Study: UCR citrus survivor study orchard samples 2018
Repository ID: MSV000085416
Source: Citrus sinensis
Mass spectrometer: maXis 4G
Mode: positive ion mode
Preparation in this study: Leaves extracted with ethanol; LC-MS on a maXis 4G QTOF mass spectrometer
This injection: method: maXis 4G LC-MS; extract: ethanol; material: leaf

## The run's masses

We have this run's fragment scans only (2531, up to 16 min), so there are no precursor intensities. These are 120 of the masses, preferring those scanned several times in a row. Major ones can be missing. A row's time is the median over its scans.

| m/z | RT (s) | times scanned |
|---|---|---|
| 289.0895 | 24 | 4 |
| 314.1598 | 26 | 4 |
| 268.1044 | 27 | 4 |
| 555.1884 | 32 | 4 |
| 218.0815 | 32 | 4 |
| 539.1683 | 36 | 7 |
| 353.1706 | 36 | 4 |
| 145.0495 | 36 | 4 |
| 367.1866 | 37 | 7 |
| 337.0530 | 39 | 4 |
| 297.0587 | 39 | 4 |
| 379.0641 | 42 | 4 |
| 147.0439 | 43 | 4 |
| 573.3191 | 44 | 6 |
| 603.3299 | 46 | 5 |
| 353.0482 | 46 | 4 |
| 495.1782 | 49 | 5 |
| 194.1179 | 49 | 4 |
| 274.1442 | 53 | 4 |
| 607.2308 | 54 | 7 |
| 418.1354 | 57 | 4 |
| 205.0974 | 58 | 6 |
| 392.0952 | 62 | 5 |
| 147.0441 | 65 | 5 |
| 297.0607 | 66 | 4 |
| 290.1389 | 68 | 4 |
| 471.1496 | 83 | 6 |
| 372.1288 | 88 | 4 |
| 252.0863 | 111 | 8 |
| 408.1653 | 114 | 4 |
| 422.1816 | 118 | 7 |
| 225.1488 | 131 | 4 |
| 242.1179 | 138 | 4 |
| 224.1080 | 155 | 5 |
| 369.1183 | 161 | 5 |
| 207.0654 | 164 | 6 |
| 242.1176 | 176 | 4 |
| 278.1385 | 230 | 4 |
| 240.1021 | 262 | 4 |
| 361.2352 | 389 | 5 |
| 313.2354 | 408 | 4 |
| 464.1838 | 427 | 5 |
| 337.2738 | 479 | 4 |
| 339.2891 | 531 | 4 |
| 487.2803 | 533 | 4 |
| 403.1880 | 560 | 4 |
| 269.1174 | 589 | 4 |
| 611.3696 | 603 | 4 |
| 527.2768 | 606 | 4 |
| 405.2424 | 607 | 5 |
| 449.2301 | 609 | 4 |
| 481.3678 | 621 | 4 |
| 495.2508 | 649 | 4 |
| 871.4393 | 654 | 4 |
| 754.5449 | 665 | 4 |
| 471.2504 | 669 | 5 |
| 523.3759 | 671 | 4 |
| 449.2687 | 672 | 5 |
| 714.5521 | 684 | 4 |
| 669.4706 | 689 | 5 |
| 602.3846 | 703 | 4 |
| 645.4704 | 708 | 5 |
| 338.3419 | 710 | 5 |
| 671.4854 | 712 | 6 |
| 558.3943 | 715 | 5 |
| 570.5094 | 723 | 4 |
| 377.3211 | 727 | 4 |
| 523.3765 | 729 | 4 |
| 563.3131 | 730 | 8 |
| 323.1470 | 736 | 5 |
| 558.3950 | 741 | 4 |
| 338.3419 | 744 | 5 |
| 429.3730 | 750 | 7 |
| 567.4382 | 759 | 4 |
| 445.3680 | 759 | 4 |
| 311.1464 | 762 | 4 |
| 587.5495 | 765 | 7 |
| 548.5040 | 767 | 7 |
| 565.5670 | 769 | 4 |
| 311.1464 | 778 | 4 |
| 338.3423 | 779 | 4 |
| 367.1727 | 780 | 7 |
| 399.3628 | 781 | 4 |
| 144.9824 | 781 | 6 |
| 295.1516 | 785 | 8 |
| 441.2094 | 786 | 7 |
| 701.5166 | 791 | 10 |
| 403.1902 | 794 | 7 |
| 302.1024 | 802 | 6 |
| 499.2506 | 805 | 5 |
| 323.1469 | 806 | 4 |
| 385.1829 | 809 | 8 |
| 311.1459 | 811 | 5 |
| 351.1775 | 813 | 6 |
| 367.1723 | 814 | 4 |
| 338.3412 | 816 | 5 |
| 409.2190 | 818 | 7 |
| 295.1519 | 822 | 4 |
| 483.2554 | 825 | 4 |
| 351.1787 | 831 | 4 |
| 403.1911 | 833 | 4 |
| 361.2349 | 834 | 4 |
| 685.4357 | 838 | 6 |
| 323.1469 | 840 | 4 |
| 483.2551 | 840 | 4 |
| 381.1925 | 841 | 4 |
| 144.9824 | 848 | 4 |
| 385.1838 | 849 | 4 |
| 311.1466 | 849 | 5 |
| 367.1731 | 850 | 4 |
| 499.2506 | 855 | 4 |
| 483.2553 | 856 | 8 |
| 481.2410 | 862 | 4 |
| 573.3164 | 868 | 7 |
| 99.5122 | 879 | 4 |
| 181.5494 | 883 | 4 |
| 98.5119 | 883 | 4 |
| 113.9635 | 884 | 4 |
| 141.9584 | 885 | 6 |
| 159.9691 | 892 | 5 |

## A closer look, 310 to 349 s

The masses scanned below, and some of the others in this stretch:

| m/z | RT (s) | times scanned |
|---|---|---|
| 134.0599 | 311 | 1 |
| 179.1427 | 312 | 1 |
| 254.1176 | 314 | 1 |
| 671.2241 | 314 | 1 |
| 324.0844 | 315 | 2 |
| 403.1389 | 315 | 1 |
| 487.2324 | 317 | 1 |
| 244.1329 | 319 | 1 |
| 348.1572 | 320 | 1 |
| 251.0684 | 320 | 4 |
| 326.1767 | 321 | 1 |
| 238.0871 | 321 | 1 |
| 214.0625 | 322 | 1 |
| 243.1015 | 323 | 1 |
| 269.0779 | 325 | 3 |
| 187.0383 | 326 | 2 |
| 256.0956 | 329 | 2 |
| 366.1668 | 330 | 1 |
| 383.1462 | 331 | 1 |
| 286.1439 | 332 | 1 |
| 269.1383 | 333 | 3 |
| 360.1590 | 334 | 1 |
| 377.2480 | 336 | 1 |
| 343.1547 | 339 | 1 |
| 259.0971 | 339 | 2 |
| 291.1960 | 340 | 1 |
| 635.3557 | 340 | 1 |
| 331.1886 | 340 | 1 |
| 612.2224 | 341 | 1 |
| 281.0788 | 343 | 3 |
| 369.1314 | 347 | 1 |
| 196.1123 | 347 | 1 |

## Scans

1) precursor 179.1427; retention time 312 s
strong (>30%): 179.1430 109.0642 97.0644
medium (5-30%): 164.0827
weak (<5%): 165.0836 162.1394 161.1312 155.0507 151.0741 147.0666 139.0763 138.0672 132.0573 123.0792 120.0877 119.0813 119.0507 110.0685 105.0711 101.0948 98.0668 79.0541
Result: Best ion formula, uncertain: C12H19O+. This ion alone may not settle the call.
Assigned peaks:
  97.0644 C6H9O+ loss of C6H10
  109.0642 C7H9O+ loss of C5H10
  179.1430 C12H19O+ precursor

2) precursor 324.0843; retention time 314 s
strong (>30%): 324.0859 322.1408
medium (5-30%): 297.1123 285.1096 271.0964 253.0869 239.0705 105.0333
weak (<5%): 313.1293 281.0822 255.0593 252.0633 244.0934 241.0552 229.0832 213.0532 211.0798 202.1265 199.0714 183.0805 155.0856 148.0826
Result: Best ion formula, uncertain: C16H15NNaO5+. This ion alone may not settle the call.

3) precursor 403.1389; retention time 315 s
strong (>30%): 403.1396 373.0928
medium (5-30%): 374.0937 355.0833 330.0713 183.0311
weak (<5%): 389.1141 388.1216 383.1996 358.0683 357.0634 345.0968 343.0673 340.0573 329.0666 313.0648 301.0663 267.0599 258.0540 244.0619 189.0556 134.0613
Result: [M+H]+ of C21H22O8; a weak lead is Nobiletin, COc1ccc(-c2cc(=O)c3c(OC)c(OC)c(OC)c(OC)c3o2)cc1OC or something close to it. Likely class: Flavonoids.
Assigned peaks:
  189.0556 C11H9O3+
  329.0666 C17H13O7+ loss of C4H10O
  330.0713 C17H14O7+•
  355.0833 C19H15O7+
  373.0928 C19H17O8+ loss of C2H6
  403.1396 C21H23O8+ precursor
Structure candidates for C21H22O8 [M+H]+, most likely first:
  Nobiletin, COc1ccc(-c2cc(=O)c3c(OC)c(OC)c(OC)c(OC)c3o2)cc1OC, p=0.21
  COc1ccc(OC)c(-c2cc(=O)c3c(OC)c(OC)c(OC)c(OC)c3o2)c1, p=0.10
  Hexamethylquercetagetin, COc1ccc(-c2oc3cc(OC)c(OC)c(OC)c3c(=O)c2OC)cc1OC, p=0.08
  3,3',4',5,6,8-Hexamethoxyflavone, COc1ccc(-c2oc3c(OC)cc(OC)c(OC)c3c(=O)c2OC)cc1OC, p=0.04
  something else, p=0.57

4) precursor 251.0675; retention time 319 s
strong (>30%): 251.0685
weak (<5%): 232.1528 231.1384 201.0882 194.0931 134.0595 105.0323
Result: The ion is C14H12NaO3+. This ion alone may not settle the call.

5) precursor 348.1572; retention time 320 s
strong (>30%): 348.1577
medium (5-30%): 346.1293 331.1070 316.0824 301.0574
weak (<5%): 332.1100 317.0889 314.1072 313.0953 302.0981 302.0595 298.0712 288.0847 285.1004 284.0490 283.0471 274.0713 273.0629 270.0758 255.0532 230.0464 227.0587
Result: The ion is C20H23NNaO3+. This ion alone may not settle the call.

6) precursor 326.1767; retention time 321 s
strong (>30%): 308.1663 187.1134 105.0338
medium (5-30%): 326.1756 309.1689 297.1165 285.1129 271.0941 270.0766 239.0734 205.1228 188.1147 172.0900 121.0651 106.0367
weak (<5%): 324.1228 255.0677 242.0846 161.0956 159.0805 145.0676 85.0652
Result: Best ion formula, uncertain: C20H24NO3+. This ion alone may not settle the call.
Assigned peaks:
  105.0338 C7H5O+
  121.0651 C8H9O+
  205.1228 C13H17O2+ loss of C7H7NO
  308.1663 C20H22NO2+ loss of H2O
  326.1756 C20H24NO3+ precursor

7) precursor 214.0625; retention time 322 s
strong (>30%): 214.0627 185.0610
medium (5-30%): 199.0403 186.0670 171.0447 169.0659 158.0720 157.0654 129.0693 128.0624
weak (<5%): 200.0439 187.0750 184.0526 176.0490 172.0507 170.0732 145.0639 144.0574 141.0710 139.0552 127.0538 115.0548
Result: Ranked ion formulas (unconfirmed): C10H13ClNO2+ 0.41. Neutral losses: CO2 to 170.0732, C3H2O3 to 128.0624.

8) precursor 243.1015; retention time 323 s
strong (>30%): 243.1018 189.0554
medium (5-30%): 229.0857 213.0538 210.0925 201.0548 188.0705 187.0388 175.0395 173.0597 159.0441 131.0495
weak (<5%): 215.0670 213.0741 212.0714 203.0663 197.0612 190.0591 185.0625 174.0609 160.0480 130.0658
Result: The ion is C15H15O3+. Likely class: Coumarins and derivatives.
Assigned peaks:
  131.0495 C9H7O+ loss of C6H8O2
  159.0441 C10H7O2+ loss of C5H8O
  173.0597 C11H9O2+ loss of C4H6O
  175.0395 C10H7O3+ loss of C5H8
  187.0388 C11H7O3+ loss of C4H8
  189.0554 C11H9O3+ loss of C4H6
  201.0548 C12H9O3+ loss of C3H6
  213.0538 C13H9O3+ loss of C2H6
  229.0857 C14H13O3+ loss of CH2
  243.1018 C15H15O3+ precursor

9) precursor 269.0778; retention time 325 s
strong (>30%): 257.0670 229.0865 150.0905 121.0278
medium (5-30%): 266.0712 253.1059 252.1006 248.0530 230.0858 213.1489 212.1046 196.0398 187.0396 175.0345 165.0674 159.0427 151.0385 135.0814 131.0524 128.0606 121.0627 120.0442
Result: Best ion formula, uncertain: C14H14NaO4+. A better scan would help confirm this. Much of the strong signal is not assigned to this ion.

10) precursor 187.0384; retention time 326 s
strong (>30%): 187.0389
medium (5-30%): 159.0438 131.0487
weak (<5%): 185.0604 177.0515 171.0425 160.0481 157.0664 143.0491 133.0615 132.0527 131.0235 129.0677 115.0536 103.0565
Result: Likely formula C11H6O3 ([M+H]+, ion C11H7O3+). Likely class: Coumarins and derivatives.
Assigned peaks:
  115.0536 C9H7+ loss of C2O3
  131.0487 C9H7O+ loss of C2O2
  143.0491 C10H7O+ loss of CO2
  159.0438 C10H7O2+ loss of CO
  187.0389 C11H7O3+ precursor

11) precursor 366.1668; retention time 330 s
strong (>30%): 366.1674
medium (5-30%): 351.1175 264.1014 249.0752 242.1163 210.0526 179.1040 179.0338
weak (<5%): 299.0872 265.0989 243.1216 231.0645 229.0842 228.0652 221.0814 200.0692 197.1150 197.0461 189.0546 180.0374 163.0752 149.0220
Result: Likely formula C20H25NO4 ([M+Na]+, ion C20H25NNaO4+). Likely class: Quinolines and derivatives.
Assigned peaks:
  163.0752 C10H11O2+
  179.0338 C9H7O4+ loss of C11H18NNa
  179.1040 C9H16NaO2+ loss of C11H9NO2
  189.0546 C11H9O3+ loss of C9H16NNaO
  197.1150 C9H18NaO3+ loss of C11H7NO
  210.0526 C11H9NNaO2+ loss of C9H16O2
  221.0814 C12H13O4+ loss of C8H12NNa
  228.0652 C13H10NO3+ loss of C7H15NaO
  229.0842 C12H14NaO3+ loss of C8H11NO
  231.0645 C13H11O4+ loss of C7H14NNa
  249.0752 C14H12NNaO2+•
  264.1014 C17H14NO2+
  366.1674 C20H25NNaO4+ precursor

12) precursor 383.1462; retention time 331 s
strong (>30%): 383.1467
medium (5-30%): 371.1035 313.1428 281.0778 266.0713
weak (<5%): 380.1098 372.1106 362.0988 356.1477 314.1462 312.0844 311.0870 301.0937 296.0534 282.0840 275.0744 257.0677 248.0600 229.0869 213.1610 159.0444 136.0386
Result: Best ion formula, uncertain: C20H24NaO6+. A better scan would help confirm this.

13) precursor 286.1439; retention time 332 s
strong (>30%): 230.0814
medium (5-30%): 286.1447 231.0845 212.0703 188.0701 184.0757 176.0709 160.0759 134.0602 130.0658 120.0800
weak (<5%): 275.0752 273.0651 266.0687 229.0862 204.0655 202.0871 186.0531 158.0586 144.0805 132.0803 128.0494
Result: Likely formula C17H19NO3 ([M+H]+, ion C17H20NO3+).
Assigned peaks:
  120.0800 C8H10N+ loss of C9H10O3
  130.0658 C9H8N+ loss of C8H12O3
  134.0602 C8H8NO+ loss of C9H12O2
  144.0805 C10H10N+ loss of C7H10O3
  160.0759 C10H10NO+ loss of C7H10O2
  176.0709 C10H10NO2+ loss of C7H10O
  184.0757 C12H10NO+ loss of C5H10O2
  188.0701 C11H10NO2+ loss of C6H10O
  212.0703 C13H10NO2+ loss of C4H10O
  229.0862 C14H13O3+ loss of C3H7N
  230.0814 C13H12NO3+ loss of C4H8
  286.1447 C17H20NO3+ precursor

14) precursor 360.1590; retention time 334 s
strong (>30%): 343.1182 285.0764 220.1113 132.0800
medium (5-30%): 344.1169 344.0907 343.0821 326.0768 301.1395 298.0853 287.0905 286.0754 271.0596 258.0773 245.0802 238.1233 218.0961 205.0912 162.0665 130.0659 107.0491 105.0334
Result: Likely formula C23H21NO3 ([M+H]+, ion C23H22NO3+). A better scan would help confirm this.
Assigned peaks:
  105.0334 C7H5O+
  107.0491 C7H7O+
  130.0659 C9H8N+
  132.0800 C9H10N+
  218.0961 C16H12N+ loss of C7H10O3
  220.1113 C16H14N+ loss of C7H8O3
  238.1233 C16H16NO+ loss of C7H6O2
  285.0764 C19H11NO2+•
  298.0853 C20H12NO2+
Structure candidates for C23H21NO3 [M+H]+, most likely first:
  (2,3-diphenylmorpholin-2-yl) benzoate, O=C(OC1(c2ccccc2)OCCNC1c1ccccc1)c1ccccc1, p=0.16
  something else, p=0.84

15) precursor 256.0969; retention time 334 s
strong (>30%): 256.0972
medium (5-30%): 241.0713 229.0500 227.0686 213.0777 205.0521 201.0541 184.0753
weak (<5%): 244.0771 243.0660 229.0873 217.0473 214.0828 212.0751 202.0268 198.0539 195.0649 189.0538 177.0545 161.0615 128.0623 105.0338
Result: Likely formula C15H13NO3 ([M+H]+, ion C15H14NO3+).

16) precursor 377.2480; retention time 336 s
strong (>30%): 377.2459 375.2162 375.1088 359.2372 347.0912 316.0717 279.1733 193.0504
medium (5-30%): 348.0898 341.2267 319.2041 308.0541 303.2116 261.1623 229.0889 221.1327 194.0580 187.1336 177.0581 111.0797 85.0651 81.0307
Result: Neutral losses: H2O to 359.2372, 2 H2O to 341.2267. Low-mass fragments fit 85.0651 C5H9O+.

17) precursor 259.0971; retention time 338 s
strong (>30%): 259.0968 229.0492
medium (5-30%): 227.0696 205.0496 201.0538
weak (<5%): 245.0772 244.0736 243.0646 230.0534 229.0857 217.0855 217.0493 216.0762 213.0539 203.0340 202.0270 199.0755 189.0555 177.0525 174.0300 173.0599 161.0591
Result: Likely formula C15H14O4 ([M+H]+, ion C15H15O4+). Likely class: Coumarins and derivatives.
Assigned peaks:
  161.0591 C10H9O2+ loss of C5H6O2
  189.0555 C11H9O3+ loss of C4H6O
  201.0538 C12H9O3+ loss of C3H6O
  203.0340 C11H7O4+ loss of C4H8
  205.0496 C11H9O4+ loss of C4H6
  213.0539 C13H9O3+ loss of C2H6O
  217.0493 C12H9O4+ loss of C3H6
  227.0696 C14H11O3+ loss of CH4O
  229.0492 C13H9O4+ loss of C2H6
  229.0857 C14H13O3+ loss of CH2O
  243.0646 C14H11O4+ loss of CH4
  244.0736 C14H12O4+•
  259.0968 C15H15O4+ precursor
Structure candidates for C15H14O4 [M+H]+, most likely first:
  Xanthoxyletin, COc1c2c(cc3oc(=O)ccc13)OC(C)(C)C=C2, p=0.24
  5-Methoxyseselin, COc1cc2c(c3oc(=O)ccc13)C=CC(C)(C)O2, p=0.07
  something else, p=0.69

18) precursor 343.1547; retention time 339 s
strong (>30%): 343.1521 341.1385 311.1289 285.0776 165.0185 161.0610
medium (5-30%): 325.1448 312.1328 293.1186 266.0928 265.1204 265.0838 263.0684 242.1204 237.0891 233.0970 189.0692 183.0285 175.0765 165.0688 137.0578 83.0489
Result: Likely formula C20H22O5 ([M+H]+, ion C20H23O5+).

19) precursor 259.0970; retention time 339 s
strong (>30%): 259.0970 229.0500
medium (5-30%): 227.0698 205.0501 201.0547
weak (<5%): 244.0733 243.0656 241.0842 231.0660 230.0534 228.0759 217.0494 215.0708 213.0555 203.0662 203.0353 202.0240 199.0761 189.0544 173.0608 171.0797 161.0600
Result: Likely formula C15H14O4 ([M+H]+, ion C15H15O4+). Likely class: Coumarins and derivatives.
Assigned peaks:
  161.0600 C10H9O2+ loss of C5H6O2
  171.0797 C12H11O+ loss of C3H4O3
  189.0544 C11H9O3+ loss of C4H6O
  199.0761 C13H11O2+ loss of C2H4O2
  201.0547 C12H9O3+ loss of C3H6O
  205.0501 C11H9O4+ loss of C4H6
  213.0555 C13H9O3+ loss of C2H6O
  215.0708 C13H11O3+ loss of C2H4O
  217.0494 C12H9O4+ loss of C3H6
  227.0698 C14H11O3+ loss of CH4O
  229.0500 C13H9O4+ loss of C2H6
  243.0656 C14H11O4+ loss of CH4
  244.0733 C14H12O4+•
  259.0970 C15H15O4+ precursor
Structure candidates for C15H14O4 [M+H]+, most likely first:
  Xanthoxyletin, COc1c2c(cc3oc(=O)ccc13)OC(C)(C)C=C2, p=0.24
  5-Methoxyseselin, COc1cc2c(c3oc(=O)ccc13)C=CC(C)(C)O2, p=0.07
  something else, p=0.69

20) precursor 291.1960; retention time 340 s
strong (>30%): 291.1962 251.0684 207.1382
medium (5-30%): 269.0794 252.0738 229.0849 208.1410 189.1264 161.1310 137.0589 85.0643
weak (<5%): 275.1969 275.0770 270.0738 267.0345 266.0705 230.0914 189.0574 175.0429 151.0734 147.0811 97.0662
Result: Best ion formula, uncertain: C18H27O3+.
Assigned peaks:
  85.0643 C5H9O+
  137.0589 C8H9O2+ loss of C10H18O
  147.0811 C10H11O+ loss of C8H16O2
  189.1264 C13H17O+ loss of C5H10O2
  207.1382 C13H19O2+ loss of C5H8O
  291.1962 C18H27O3+ precursor

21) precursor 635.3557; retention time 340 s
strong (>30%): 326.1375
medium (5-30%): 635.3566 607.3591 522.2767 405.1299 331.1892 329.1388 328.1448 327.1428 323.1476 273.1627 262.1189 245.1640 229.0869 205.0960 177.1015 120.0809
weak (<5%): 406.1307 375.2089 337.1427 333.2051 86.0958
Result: Best ion formula, uncertain: C34H47N6O6+.
Assigned peaks:
  86.0958 C5H12N+
  120.0809 C8H10N+
  177.1015 C10H13N2O+
  229.0869 C14H13O3+
  245.1640 C15H21N2O+
  262.1189 C13H16N3O3+
  273.1627 C21H21+
  326.1375 C19H20NO4+
  405.1299 C20H17N6O4+
  406.1307 C23H20NO6+
  522.2767 C33H36N3O3+
  607.3591 C33H47N6O5+ loss of CO
  635.3566 C34H47N6O6+ precursor
Structure candidates for C34H46N6O6 [M+H]+, most likely first:
  CC(C)CC1NC(=O)CNC(=O)C(CC(C)C)NC(=O)C(Cc2ccccc2)NC(=O)CNC(=O)C(Cc2ccccc2)NC1=O, p=0.29
  something else, p=0.71

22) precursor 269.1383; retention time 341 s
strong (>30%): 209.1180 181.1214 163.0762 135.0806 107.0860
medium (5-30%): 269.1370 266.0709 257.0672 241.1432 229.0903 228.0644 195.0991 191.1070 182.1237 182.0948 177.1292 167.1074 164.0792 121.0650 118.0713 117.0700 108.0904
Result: The ion is C14H21O5+.
Assigned peaks:
  107.0860 C8H11+ loss of C6H10O5
  117.0700 C9H9+ loss of C5H12O5
  121.0650 C8H9O+ loss of C6H12O4
  135.0806 C9H11O+ loss of C5H10O4
  163.0762 C10H11O2+ loss of C4H10O3
  167.1074 C10H15O2+ loss of C4H6O3
  181.1214 C11H17O2+ loss of C3H4O3
  182.0948 C10H14O3+•
  191.1070 C12H15O2+ loss of C2H6O3
  209.1180 C12H17O3+ loss of C2H4O2
  241.1432 C13H21O4+ loss of CO
  269.1370 C14H21O5+ precursor

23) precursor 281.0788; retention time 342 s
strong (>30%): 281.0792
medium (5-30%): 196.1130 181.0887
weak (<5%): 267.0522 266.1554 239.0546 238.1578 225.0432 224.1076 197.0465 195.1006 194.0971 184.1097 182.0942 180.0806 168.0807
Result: Best ion formula, uncertain: C15H14NaO4+. A better scan would help confirm this.

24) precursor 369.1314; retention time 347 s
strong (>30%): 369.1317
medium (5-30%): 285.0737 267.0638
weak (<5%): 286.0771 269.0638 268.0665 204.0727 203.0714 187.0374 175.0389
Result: Likely formula C19H22O6 ([M+Na]+, ion C19H22NaO6+). Likely class: Coumarins and derivatives.
Assigned peaks:
  175.0389 C10H7O3+ loss of C9H15NaO3
  203.0714 C12H11O3+ loss of C7H11NaO3
  285.0737 C14H14NaO5+ loss of C5H8O
  369.1317 C19H22NaO6+ precursor
Structure candidates for C19H22O6 [M+Na]+, most likely first:
  CCC(C)C(=O)OC1c2c(ccc3ccc(=O)oc23)OC(C)(C)C1O, p=0.08
  CC(C)CC(=O)OC1c2c(ccc3ccc(=O)oc23)OC(C)(C)C1O, p=0.04
  CCC(C)C(=O)OC1C(O)c2c(ccc3ccc(=O)oc23)OC1(C)C, p=0.04
  something else, p=0.84

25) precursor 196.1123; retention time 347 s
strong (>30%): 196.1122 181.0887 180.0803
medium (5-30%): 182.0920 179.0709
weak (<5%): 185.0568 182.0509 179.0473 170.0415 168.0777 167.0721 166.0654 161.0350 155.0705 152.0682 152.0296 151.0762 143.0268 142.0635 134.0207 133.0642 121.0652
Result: Likely formula C14H13N ([M+H]+, ion C14H14N+).
Assigned peaks:
  180.0803 C13H10N+ loss of CH4
  181.0887 C13H11N+•
  196.1122 C14H14N+ precursor

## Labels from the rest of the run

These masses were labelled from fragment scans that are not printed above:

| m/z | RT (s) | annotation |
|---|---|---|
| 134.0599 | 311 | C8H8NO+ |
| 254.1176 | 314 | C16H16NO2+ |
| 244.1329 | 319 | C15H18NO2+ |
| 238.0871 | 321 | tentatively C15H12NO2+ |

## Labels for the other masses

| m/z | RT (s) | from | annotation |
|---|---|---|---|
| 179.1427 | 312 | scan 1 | tentatively C12H19O+ |
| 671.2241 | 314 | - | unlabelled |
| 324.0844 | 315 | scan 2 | tentatively C16H15NNaO5+ |
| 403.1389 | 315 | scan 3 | tentatively Nobiletin or an isomer, C21H22O8 [M+H]+ |
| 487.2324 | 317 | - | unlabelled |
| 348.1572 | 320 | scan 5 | probably C20H23NNaO3+ |
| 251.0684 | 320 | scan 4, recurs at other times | probably C14H12NaO3+ (perhaps background, or a peak's tail) |
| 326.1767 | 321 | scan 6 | tentatively C20H24NO3+ |
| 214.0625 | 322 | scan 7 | unlabelled |
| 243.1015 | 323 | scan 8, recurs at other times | C15H15O3+ (perhaps background, or a peak's tail) |
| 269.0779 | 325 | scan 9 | tentatively C14H14NaO4+ (the spectrum may be mixed) |
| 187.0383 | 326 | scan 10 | probably C11H6O3 [M+H]+ |
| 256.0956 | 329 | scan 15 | probably C15H13NO3 [M+H]+ |
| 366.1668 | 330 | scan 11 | probably C20H25NO4 [M+Na]+ |
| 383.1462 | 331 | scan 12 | tentatively C20H24NaO6+ |
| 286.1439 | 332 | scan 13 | probably C17H19NO3 [M+H]+ |
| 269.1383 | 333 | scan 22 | C14H21O5+ |
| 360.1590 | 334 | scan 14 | probably C23H21NO3 [M+H]+ |
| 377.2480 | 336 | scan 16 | unlabelled |
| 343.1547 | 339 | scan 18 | probably C20H22O5 [M+H]+ |
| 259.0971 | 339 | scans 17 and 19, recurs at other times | probably C15H14O4 [M+H]+ (perhaps background, or a peak's tail) |
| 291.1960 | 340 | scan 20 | tentatively C18H27O3+ |
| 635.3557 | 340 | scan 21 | tentatively C34H47N6O6+ |
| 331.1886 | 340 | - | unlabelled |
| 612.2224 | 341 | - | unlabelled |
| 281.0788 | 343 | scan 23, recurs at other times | tentatively C15H14NaO4+ (perhaps background, or a peak's tail) |
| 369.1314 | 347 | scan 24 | probably C19H22O6 [M+Na]+ |
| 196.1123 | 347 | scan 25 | probably C14H13N [M+H]+ |